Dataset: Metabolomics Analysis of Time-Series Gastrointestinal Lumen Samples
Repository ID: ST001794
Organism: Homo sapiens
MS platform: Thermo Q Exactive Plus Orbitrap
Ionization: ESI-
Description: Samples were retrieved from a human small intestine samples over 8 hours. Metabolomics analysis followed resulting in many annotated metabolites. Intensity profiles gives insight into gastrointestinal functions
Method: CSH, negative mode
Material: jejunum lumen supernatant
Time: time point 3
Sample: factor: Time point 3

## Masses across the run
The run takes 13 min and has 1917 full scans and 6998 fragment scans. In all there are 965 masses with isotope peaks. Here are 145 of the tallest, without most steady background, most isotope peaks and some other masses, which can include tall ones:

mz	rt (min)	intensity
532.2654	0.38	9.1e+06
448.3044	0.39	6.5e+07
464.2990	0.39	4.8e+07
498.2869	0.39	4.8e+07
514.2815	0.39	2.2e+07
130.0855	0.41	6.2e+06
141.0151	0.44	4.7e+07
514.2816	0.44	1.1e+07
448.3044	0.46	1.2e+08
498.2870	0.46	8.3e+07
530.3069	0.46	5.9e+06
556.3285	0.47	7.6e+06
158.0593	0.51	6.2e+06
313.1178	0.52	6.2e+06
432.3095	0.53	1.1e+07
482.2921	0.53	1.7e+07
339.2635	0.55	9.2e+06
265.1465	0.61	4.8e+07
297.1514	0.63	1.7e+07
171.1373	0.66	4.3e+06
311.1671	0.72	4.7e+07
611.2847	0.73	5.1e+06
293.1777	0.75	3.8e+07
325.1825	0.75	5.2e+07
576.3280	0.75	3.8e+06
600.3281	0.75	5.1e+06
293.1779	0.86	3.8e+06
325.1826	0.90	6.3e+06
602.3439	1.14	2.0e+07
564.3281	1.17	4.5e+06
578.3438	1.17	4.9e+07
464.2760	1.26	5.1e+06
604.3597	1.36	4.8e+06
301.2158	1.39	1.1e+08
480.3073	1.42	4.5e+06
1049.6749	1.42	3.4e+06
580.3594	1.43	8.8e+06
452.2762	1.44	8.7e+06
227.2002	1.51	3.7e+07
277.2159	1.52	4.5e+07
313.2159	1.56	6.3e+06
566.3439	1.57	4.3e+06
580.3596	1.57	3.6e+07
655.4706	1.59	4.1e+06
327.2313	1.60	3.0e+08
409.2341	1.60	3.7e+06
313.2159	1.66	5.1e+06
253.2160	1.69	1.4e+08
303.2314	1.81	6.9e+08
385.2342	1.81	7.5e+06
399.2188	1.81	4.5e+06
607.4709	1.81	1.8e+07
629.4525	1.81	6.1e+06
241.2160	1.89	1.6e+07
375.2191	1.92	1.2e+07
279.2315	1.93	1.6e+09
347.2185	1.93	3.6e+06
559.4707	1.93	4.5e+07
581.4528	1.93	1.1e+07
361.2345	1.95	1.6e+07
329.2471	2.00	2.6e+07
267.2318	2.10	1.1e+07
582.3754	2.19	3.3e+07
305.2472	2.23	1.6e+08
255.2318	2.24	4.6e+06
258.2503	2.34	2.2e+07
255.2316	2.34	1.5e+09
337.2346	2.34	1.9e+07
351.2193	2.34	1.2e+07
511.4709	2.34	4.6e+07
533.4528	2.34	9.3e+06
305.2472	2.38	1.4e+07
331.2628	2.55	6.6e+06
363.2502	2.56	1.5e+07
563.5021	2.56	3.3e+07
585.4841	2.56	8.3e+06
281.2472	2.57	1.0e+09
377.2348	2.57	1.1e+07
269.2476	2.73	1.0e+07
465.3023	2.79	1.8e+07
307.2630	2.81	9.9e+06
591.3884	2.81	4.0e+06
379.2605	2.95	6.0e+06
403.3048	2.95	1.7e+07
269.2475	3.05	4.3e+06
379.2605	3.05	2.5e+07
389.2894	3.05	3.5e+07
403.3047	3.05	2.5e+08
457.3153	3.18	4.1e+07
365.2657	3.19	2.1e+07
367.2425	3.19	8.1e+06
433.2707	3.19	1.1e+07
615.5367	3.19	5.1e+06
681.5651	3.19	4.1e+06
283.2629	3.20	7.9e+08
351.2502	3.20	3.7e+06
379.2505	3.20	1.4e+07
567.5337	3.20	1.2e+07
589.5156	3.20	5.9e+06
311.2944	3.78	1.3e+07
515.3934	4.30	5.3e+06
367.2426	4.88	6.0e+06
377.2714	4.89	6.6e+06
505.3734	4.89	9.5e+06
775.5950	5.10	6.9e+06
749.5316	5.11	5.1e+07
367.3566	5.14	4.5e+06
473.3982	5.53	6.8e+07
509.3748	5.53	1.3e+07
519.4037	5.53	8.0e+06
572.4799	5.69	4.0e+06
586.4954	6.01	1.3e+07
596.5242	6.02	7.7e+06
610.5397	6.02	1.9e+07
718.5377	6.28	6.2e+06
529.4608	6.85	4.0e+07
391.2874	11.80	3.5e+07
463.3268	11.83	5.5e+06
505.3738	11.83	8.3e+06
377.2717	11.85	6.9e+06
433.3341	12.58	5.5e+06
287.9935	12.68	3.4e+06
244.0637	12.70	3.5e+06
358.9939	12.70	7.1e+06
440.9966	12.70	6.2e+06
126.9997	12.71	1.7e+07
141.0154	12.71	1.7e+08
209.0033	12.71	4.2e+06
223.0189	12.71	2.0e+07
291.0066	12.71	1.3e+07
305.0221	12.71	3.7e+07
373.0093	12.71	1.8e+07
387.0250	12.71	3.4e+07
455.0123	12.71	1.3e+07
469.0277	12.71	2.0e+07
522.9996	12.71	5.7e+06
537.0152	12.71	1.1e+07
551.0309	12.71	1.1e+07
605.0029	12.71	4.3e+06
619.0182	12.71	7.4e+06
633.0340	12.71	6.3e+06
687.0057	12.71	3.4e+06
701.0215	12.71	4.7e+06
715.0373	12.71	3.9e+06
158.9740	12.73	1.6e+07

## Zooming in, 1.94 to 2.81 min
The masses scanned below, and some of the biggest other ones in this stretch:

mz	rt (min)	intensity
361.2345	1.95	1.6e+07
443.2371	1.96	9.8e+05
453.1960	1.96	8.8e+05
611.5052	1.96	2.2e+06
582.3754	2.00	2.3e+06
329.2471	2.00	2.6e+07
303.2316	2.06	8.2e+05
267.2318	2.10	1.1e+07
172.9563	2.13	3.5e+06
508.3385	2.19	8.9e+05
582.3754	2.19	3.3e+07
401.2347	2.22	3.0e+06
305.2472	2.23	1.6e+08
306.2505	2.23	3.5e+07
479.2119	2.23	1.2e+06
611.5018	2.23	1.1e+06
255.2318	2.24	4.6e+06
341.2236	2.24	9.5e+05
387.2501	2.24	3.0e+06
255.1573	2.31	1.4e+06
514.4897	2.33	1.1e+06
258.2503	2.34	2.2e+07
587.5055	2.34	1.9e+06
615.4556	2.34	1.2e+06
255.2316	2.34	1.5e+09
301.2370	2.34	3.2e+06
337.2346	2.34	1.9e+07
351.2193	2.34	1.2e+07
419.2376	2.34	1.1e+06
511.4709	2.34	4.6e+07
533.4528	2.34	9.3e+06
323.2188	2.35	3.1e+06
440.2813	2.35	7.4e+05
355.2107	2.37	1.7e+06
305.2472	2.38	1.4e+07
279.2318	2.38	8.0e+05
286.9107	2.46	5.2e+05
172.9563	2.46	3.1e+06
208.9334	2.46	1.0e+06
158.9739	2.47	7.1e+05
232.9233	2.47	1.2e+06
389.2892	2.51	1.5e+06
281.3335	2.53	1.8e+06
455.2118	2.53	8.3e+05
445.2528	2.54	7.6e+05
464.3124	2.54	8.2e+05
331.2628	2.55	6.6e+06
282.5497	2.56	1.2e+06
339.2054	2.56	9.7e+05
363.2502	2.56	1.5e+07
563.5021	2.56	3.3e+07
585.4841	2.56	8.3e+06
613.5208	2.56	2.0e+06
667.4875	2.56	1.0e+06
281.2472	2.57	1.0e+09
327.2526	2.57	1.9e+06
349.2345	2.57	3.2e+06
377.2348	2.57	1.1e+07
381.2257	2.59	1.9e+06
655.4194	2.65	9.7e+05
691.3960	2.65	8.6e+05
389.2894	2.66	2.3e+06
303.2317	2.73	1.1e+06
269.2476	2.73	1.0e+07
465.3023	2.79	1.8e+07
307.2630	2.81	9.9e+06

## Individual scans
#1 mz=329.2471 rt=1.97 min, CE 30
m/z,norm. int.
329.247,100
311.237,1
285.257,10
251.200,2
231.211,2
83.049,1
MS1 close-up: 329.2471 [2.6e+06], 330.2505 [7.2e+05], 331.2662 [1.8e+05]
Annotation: The ion is C22H33O2-. Confidence 0.99. Likely class: Fatty Acyls.
Peak assignments: 231.211 C17H27- loss of C5H6O2 | 251.200 C16H27O2- loss of C6H6 | 285.257 C21H33- loss of CO2 | 311.237 C22H31O- loss of H2O | 329.247 C22H33O2- precursor

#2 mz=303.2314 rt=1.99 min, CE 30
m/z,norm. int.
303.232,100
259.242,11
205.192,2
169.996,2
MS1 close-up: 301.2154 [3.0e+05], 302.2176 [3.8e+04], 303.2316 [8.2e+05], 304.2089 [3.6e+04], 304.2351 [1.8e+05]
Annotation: C20H31O2-; most likely C20H32O2 as [M-H]-. No structure assigned. Confidence 0.91.
Peak assignments: 259.242 C19H31- loss of CO2 | 303.232 C20H31O2- precursor

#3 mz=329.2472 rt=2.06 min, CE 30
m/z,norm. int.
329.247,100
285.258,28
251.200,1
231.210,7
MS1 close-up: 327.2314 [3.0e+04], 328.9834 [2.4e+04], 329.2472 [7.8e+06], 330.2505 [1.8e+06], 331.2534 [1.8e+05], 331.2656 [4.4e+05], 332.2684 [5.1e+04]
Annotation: The ion is C22H33O2-. Confidence 1.00. Likely class: Fatty Acyls.
Peak assignments: 231.210 C17H27- loss of C5H6O2 | 251.200 C16H27O2- loss of C6H6 | 285.258 C21H33- loss of CO2 | 329.247 C22H33O2- precursor

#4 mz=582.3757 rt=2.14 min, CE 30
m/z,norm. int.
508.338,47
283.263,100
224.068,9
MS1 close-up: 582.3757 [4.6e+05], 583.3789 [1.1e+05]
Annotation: The ion is C28H57NO9P-. Confidence 1.00. Likely class: Glycerophospholipids.
Peak assignments: 224.068 C7H15NO5P- | 283.263 C18H35O2- | 508.338 C25H51NO7P- loss of C3H6O2

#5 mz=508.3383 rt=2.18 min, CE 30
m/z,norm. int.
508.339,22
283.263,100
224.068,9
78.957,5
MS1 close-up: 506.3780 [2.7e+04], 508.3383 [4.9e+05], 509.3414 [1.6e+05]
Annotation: Comes out with scan 4, which has this ion among its fragments, so it may be a piece formed before the scan. Without that clue: C25H51NO7P-; most likely C25H52NO7P as [M-H]-. No structure assigned. Confidence 0.99. Likely class: Glycerophospholipids.
Chance of each structure for C25H52NO7P [M-H]-: CCCCCCCCCCCCCCCCCC(=O)OCC(O)COP(=O)(O)OCCN(C)C 0.47 | none of these 0.53
Peak assignments: 224.068 C7H15NO5P- | 283.263 C18H35O2- | 508.339 C25H51NO7P- precursor

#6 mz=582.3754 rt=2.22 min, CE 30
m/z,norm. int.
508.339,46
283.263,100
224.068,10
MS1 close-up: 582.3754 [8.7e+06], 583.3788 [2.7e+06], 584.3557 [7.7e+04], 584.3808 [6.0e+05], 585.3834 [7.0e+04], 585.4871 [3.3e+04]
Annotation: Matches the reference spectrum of LPC 18:0: C26H54NO7P, ion [M+CH3COO]-.
Peak assignments: 224.068 C7H15NO5P- | 283.263 C18H35O2- | 508.339 C25H51NO7P- loss of C3H6O2

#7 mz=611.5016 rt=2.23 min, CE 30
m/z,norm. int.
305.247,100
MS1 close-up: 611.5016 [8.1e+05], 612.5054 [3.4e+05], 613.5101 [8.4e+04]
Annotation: Best ion formula, uncertain: C40H67O4-. Confidence 0.89.
Peak assignments: 305.247 C20H33O2-

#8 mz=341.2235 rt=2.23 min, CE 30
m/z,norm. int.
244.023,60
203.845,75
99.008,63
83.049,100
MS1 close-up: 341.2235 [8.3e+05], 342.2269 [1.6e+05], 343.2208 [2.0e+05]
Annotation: Best ion formula, uncertain: C20H34ClO2-. Another ion of the same compound would help confirm this. Some main peaks are unassigned, so the spectrum may be mixed.

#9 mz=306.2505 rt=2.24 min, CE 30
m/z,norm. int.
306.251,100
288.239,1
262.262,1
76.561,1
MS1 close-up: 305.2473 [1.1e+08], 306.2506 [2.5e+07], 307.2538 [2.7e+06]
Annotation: The ion is C20H33O2-. The selected precursor is its M+1 isotope peak.

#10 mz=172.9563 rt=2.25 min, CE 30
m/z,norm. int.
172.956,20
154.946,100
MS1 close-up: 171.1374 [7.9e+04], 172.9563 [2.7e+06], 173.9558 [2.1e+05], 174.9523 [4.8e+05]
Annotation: The ion is C7H3Cl2O-. Possibly formed in the source. Confidence 0.96.

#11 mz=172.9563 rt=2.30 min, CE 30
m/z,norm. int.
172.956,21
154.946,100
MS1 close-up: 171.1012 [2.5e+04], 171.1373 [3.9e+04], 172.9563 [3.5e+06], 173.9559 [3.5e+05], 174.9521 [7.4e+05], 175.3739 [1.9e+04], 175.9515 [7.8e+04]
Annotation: The ion is C7H3Cl2O-. Possibly formed in the source. Confidence 0.96.

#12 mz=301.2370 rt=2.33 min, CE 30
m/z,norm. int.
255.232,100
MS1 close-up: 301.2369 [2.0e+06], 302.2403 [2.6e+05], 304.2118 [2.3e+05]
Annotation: The ion is C17H33O4-. Confidence 0.99.
Peak assignments: 255.232 C16H31O2- loss of CH2O2

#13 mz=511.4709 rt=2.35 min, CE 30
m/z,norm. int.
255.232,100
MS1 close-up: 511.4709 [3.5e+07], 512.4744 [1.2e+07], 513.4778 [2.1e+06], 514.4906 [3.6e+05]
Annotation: Appears at about the same time as scan 12, and the two masses fit one molecule, C16H32O2, as [M+HCOO]- there and [2M-H]- here. That would make the ion C32H63O4-.
Peak assignments: 255.232 C16H31O2-

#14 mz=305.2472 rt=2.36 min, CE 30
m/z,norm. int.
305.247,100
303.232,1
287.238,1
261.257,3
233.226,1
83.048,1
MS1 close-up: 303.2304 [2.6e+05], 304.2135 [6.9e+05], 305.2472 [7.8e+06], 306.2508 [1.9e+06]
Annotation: C20H33O2-; most likely C20H34O2 as [M-H]-. No structure assigned. Confidence 0.99.
Peak assignments: 233.226 C17H29- loss of C3H4O2 | 261.257 C19H33- loss of CO2 | 287.238 C20H31O- loss of H2O | 305.247 C20H33O2- precursor

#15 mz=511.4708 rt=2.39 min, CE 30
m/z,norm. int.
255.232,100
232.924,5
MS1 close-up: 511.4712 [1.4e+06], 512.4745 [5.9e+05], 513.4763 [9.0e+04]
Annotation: Comes out with scan 12, and the two masses fit one molecule, C16H32O2, as [M+HCOO]- there and [2M-H]- here. The ion is then C32H63O4-.
Peak assignments: 255.232 C16H31O2-

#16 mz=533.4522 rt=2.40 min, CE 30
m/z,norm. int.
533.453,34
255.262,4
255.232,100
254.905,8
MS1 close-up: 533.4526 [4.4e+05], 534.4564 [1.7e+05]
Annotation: Comes out with scan 12, and the two masses fit one molecule, C16H32O2, as [M+HCOO]- there and [2M+Na-2H]- here. So this ion is probably C32H62NaO4-.
Peak assignments: 255.232 C16H31O2- | 533.453 C32H62NaO4- precursor

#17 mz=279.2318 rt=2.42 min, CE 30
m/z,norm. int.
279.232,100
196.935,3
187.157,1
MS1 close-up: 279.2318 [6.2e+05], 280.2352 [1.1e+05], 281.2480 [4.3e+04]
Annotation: Best ion formula, uncertain: C18H31O2-. This scan alone may not settle the call.

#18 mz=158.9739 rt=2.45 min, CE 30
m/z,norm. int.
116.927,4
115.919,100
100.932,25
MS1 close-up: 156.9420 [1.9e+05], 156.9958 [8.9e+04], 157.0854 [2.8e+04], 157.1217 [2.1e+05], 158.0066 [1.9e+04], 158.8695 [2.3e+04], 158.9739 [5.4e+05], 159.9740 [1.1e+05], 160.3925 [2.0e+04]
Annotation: Reads as inorganic or metal-containing ion. Confidence 0.80.

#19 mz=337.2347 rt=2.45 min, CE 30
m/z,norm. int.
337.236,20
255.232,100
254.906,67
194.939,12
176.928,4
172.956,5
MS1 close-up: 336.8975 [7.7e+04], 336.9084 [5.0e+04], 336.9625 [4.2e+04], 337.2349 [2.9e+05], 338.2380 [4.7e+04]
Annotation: Elutes with scan 12, and together they fit one molecule, C16H32O2, as [M+HCOO]- there and [M-H+CH3COONa]- here. That would make the ion C18H34NaO4-.
Peak assignments: 255.232 C16H31O2- loss of C2H3NaO2 | 337.236 C18H34NaO4- precursor

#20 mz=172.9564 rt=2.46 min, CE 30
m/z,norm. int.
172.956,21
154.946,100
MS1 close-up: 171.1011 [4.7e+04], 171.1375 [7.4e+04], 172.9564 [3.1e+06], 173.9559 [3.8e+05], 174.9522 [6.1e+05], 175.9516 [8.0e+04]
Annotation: Best ion formula, uncertain: C7H3Cl2O-. Possibly formed in the source. Confidence 0.86.

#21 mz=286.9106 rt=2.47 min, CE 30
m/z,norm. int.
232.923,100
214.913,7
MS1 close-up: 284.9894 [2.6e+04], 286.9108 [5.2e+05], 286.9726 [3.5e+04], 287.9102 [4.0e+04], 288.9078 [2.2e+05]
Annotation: Reads as metal adduct ion. Confidence 0.62.

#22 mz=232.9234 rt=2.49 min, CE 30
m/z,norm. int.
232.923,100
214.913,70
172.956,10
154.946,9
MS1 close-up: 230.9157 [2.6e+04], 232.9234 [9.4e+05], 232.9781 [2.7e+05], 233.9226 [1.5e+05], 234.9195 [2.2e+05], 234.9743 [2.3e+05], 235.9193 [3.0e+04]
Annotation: Reads as inorganic or metal-containing ion. Confidence 0.80.

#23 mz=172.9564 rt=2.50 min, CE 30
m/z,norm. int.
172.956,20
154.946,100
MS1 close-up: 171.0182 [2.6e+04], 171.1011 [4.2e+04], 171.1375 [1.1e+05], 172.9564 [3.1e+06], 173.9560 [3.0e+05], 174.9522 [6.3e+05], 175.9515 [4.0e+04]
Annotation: Best ion formula, uncertain: C7H3Cl2O-. Possibly formed in the source. Confidence 0.86.

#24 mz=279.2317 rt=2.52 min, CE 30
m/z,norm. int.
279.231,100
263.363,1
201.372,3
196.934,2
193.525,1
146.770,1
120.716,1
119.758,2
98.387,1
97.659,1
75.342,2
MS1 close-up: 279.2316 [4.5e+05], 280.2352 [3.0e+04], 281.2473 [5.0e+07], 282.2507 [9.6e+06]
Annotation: Best ion formula, uncertain: C18H31O2-. This scan alone may not settle the call.

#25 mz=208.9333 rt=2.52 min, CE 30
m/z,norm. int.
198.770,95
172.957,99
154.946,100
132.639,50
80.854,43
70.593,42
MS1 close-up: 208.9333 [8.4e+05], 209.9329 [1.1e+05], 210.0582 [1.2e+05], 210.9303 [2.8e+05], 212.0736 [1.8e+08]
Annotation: The ion is C7H4Cl3O-. This scan alone may not settle the call. Some main peaks are unassigned, so the spectrum may be mixed.

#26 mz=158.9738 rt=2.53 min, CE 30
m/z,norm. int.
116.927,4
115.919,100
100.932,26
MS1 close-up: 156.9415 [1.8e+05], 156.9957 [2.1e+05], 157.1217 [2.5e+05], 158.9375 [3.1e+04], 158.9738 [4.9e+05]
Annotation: Reads as inorganic or metal-containing ion. Confidence 0.80.

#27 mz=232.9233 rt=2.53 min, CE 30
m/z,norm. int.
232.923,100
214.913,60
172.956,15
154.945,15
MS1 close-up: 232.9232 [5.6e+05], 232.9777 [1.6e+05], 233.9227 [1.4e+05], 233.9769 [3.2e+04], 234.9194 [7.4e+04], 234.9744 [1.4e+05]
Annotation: Reads as inorganic or metal-containing ion. Confidence 0.80.

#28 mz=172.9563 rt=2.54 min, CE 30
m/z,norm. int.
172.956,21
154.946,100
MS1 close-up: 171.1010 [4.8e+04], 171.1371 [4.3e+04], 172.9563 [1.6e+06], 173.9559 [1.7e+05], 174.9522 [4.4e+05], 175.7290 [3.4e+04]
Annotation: The ion is C7H3Cl2O-. Possibly formed in the source. Confidence 0.91.

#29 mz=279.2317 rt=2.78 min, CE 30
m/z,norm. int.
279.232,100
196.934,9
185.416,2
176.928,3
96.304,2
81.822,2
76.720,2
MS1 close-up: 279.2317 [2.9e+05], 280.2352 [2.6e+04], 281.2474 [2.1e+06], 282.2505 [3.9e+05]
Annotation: Best ion formula, uncertain: C18H31O2-. This scan alone may not settle the call.

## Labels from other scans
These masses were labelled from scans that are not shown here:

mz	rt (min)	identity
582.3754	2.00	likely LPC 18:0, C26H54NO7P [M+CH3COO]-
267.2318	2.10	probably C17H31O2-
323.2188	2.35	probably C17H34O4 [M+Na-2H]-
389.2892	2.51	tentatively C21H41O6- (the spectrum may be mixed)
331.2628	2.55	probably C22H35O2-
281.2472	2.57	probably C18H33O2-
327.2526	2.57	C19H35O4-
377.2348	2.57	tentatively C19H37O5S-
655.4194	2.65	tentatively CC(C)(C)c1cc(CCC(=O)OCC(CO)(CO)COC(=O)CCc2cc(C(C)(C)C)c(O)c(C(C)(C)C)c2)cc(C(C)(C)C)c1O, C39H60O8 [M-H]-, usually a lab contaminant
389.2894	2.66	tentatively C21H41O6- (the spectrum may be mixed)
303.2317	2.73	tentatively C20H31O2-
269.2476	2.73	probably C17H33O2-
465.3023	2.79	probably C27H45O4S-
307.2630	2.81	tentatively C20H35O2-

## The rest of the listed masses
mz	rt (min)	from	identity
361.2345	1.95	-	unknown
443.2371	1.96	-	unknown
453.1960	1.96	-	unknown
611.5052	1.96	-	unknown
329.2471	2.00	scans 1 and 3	C22H33O2-
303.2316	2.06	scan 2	probably C20H32O2 [M-H]-
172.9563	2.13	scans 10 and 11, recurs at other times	probably C7H3Cl2O- (perhaps background, or a peak's tail)
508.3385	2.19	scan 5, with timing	C25H51NO7P-, probably an in-source fragment of the molecule that gives 582.3754 (putatively LPC 18:0)
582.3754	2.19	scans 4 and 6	putatively LPC 18:0, C26H54NO7P [M+CH3COO]-
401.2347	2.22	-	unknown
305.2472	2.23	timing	probably [M-H]- of the molecule that gives 341.2236 (tentatively C20H34O2)
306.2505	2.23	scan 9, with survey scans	probably an isotope peak of 305.2472
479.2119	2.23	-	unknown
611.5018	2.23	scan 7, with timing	probably [2M-H]- of the molecule that gives 341.2236 (tentatively C20H34O2)
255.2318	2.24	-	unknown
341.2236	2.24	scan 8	tentatively C20H34ClO2- (the spectrum may be mixed), which with 305.2472, 387.2501 and 611.5018 fits [M+Cl]- of C20H34O2
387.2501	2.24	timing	probably [M-H+CH3COONa]- of the molecule that gives 341.2236 (tentatively C20H34O2)
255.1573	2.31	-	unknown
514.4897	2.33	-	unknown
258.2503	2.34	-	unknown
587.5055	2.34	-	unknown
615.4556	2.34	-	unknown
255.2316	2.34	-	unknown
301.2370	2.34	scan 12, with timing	probably [M-H]- of the molecule that gives 323.2188 (C17H34O4)
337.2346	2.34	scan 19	tentatively C18H34NaO4-
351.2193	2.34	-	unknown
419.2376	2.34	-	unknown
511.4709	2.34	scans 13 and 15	C32H63O4-
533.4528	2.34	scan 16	probably C32H62NaO4-
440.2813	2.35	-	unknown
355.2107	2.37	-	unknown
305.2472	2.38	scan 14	probably C20H34O2 [M-H]-
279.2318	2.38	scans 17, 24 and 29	tentatively C18H31O2-
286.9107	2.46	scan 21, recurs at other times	probably a metal adduct ion (perhaps background, or a peak's tail)
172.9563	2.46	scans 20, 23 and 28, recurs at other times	tentatively C7H3Cl2O- (perhaps background, or a peak's tail)
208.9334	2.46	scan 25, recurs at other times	probably C7H4Cl3O- (the spectrum may be mixed) (perhaps background, or a peak's tail)
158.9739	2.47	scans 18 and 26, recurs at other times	probably an inorganic or metal-containing ion (perhaps background, or a peak's tail)
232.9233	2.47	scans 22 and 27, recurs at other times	probably an inorganic or metal-containing ion (perhaps background, or a peak's tail)
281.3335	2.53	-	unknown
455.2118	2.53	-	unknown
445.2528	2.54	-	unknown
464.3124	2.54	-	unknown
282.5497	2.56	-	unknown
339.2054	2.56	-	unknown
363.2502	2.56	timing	probably [M-H+CH3COONa]- of the molecule that gives 281.2472 (C18H34O2)
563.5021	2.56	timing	probably [2M-H]- of the molecule that gives 281.2472 (C18H34O2)
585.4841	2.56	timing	probably [2M+Na-2H]- of the molecule that gives 281.2472 (C18H34O2)
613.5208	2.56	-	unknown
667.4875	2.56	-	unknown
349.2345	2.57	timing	probably [M-H+HCOONa]- of the molecule that gives 281.2472 (C18H34O2)
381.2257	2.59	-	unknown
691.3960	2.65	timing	probably [M+Cl]- of the molecule that gives 655.4194 (C39H60O8), usually a lab contaminant

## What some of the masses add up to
- At 2.19 min, 2 masses probably come from one molecule, putatively LPC 18:0 (C26H54NO7P): 582.3754 [M+CH3COO]- and 508.3385 fragment.
- At 2.24 min, 4 masses probably come from one molecule, C20H34O2: 341.2236 [M+Cl]-, 305.2472 [M-H]-, 387.2501 [M-H+CH3COONa]- and 611.5018 [2M-H]-.
- At 2.35 min, 2 masses probably come from one molecule, C17H34O4: 323.2188 [M+Na-2H]- and 301.2370 [M-H]-.
- At 2.57 min, 5 masses probably come from one molecule, C18H34O2: 281.2472 [M-H]-, 349.2345 [M-H+HCOONa]-, 363.2502 [M-H+CH3COONa]-, 563.5021 [2M-H]- and 585.4841 [2M+Na-2H]-.
- At 2.65 min, 2 masses probably come from one molecule, tentatively CC(C)(C)c1cc(CCC(=O)OCC(CO)(CO)COC(=O)CCc2cc(C(C)(C)C)c(O)c(C(C)(C)C)c2)cc(C(C)(C)C)c1O (C39H60O8), usually a lab contaminant: 655.4194 [M-H]- and 691.3960 [M+Cl]-.